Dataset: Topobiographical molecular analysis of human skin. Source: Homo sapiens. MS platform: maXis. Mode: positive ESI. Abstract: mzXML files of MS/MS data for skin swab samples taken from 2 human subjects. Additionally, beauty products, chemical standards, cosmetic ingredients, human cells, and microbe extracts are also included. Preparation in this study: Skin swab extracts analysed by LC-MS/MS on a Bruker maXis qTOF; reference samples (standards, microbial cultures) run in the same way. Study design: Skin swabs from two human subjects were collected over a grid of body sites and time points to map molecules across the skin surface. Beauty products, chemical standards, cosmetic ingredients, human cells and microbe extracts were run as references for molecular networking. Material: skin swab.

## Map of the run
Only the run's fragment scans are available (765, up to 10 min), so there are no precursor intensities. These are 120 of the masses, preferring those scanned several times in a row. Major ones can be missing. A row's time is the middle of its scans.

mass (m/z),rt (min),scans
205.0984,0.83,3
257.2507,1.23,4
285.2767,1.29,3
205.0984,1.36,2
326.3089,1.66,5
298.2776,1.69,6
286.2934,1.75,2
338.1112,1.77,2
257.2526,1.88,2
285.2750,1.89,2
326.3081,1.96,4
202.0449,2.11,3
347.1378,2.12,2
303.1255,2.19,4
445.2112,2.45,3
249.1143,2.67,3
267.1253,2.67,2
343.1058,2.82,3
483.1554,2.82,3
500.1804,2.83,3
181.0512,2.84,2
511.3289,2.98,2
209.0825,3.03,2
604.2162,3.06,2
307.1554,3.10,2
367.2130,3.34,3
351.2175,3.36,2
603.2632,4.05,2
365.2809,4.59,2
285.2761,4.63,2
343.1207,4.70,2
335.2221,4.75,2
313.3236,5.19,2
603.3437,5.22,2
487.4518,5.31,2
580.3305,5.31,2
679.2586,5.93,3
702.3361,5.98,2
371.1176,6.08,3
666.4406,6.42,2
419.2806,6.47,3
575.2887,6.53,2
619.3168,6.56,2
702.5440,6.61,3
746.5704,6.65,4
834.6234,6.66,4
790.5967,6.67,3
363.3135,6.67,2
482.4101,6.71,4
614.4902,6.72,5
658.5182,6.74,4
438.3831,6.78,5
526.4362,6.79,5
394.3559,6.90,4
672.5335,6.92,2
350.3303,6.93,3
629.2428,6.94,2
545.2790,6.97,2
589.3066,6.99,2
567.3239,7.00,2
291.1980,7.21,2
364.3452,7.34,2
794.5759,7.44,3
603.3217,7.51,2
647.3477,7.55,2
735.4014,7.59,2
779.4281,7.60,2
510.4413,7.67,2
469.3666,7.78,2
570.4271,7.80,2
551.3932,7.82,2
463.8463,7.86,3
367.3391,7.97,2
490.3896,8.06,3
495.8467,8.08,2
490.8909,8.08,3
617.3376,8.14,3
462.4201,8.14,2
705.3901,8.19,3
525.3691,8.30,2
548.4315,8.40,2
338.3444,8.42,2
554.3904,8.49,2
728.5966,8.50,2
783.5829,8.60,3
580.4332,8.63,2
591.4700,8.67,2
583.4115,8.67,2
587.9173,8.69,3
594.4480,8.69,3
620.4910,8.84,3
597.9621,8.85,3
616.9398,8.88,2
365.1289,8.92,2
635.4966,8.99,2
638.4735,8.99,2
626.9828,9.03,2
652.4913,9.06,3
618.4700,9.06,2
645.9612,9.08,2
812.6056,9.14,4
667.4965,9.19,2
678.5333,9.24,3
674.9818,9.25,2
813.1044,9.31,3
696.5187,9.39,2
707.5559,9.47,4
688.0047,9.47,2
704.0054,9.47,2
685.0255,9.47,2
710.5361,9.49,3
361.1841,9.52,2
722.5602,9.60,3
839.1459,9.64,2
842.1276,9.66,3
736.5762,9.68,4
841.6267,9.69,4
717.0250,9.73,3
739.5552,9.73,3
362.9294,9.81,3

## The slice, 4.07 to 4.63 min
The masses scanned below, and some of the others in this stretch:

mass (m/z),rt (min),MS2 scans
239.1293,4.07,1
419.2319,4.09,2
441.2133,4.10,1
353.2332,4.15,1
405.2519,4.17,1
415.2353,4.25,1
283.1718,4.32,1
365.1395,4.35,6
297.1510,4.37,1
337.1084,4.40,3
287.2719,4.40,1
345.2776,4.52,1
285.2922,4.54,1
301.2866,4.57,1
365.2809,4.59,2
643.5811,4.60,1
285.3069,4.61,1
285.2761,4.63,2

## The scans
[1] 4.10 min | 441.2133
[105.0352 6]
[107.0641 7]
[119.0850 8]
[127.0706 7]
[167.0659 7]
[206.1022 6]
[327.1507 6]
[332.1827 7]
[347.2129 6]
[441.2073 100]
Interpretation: Best ion formula, uncertain: C20H34NaO9+. Another ion of the same compound would help confirm this.

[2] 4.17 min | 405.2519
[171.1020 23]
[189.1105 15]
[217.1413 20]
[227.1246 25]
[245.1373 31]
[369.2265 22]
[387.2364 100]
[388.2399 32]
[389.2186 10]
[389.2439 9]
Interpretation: Best ion formula, uncertain: C20H37O8+.
Annotated peaks: 389.2186 C19H33O8+ (loss of CH4); 387.2364 C20H35O7+ (loss of H2O); 369.2265 C20H33O6+ (loss of 2 H2O); 245.1373 C12H21O5+; 227.1246 C12H19O4+; 217.1413 C11H21O4+; 189.1105 C9H17O4+; 171.1020 C9H15O3+

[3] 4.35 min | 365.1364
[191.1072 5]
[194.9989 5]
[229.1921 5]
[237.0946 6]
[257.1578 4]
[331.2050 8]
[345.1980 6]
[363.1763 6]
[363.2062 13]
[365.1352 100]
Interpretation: Best ion formula, uncertain: C20H22NaO5+. Another ion of the same compound would help confirm this.

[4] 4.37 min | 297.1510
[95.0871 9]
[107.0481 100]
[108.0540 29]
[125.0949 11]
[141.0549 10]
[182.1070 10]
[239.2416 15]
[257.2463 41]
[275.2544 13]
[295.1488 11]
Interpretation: Best ion formula, uncertain: C19H21O3+. Estimated probability 0.55.
Annotated peaks: 141.0549 C7H9O3+; 125.0949 C8H13O+; 107.0481 C7H7O+
Possible structures for C19H20O3 [M+H]+ (probability): Platyphyllenone, O=C(C=CCCc1ccc(O)cc1)CCc1ccc(O)cc1: 0.20; not listed: 0.80

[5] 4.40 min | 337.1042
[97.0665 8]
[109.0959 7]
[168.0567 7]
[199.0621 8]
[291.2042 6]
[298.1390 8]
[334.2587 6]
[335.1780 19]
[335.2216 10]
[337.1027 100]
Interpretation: Best ion formula, uncertain: C18H18NaO5+. Another ion of the same compound would help confirm this.

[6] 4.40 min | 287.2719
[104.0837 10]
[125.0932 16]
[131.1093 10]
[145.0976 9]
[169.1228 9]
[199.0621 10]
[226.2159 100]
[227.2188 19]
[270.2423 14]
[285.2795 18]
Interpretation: Best ion formula, uncertain: C16H35N2O2+. A better scan would help confirm this. Estimated probability 0.72.
Annotated peaks: 270.2423 C16H32NO2+ (loss of NH3); 226.2159 C14H28NO+ (loss of C2H7NO); 145.0976 C6H13N2O2+

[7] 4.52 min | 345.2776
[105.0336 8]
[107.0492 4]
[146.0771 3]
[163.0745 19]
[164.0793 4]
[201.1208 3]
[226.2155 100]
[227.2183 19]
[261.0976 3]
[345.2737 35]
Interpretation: [M+H]+ of C18H36N2O4; probably CCCCCCCCCCCC(=O)NCCN(CCO)CC(=O)O or a near isomer. Estimated probability 0.74.
Annotated peaks: 345.2737 precursor; 226.2155 C14H28NO+; 163.0745 C10H11O2+; 107.0492 C7H7O+; 105.0336 C7H5O+

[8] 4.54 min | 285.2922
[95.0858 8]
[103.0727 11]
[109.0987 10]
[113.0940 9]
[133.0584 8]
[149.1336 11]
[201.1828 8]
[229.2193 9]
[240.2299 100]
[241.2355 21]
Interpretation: Best ion formula, uncertain: C17H37N2O+. A better scan would help confirm this. Estimated probability 0.69.
Annotated peaks: 240.2299 C15H30NO+ (loss of C2H7N); 113.0940 C7H13O+; 109.0987 C8H13+; 95.0858 C7H11+
Possible structures for C17H36N2O [M+H]+ (probability): N-[2-(dimethylamino)ethyl]tridecanamide, CCCCCCCCCCCCC(=O)NCCN(C)C: 0.09; N-[3-(Dimethylamino)propyl]dodecanamide, CCCCCCCCCCCC(=O)NCCCN(C)C: 0.08; N-[3-(ethylamino)propyl]dodecanamide, CCCCCCCCCCCC(=O)NCCCNCC: 0.04; not listed: 0.79

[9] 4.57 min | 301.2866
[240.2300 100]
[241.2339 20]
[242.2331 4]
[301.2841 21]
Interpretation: Likely formula C17H36N2O2 ([M+H]+, ion C17H37N2O2+). A better scan would help confirm this. Estimated probability 0.82.
Annotated peaks: 301.2841 precursor; 240.2300 C15H30NO+ (loss of C2H7NO)
Possible structures for C17H36N2O2 [M+H]+ (probability): lauramidopropyl dimethylamine oxide, CCCCCCCCCCCC(=O)NCCC[N+](C)(C)[O-]: 0.40; not listed: 0.60

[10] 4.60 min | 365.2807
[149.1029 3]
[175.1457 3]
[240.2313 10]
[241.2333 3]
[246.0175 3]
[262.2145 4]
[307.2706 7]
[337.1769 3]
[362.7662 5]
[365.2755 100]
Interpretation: Best ion formula, uncertain: C19H38N2NaO3+. A better scan would help confirm this.

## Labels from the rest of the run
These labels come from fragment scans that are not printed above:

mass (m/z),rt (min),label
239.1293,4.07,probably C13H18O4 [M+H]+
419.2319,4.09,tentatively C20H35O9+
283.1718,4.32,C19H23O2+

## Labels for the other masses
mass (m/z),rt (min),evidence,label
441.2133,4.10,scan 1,tentatively C20H34NaO9+
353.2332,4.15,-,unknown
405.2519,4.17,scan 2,tentatively C20H37O8+
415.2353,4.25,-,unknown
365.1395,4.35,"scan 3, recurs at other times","tentatively C20H22NaO5+ (perhaps background, or a peak's tail)"
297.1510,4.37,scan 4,tentatively C19H21O3+
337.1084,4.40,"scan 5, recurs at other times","tentatively C18H18NaO5+ (perhaps background, or a peak's tail)"
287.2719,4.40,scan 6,tentatively C16H35N2O2+
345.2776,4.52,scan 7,"likely CCCCCCCCCCCC(=O)NCCN(CCO)CC(=O)O or an isomer, C18H36N2O4 [M+H]+, usually a lab contaminant"
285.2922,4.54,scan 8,tentatively C17H37N2O+
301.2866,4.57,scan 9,probably C17H36N2O2 [M+H]+
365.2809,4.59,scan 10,tentatively C19H38N2NaO3+
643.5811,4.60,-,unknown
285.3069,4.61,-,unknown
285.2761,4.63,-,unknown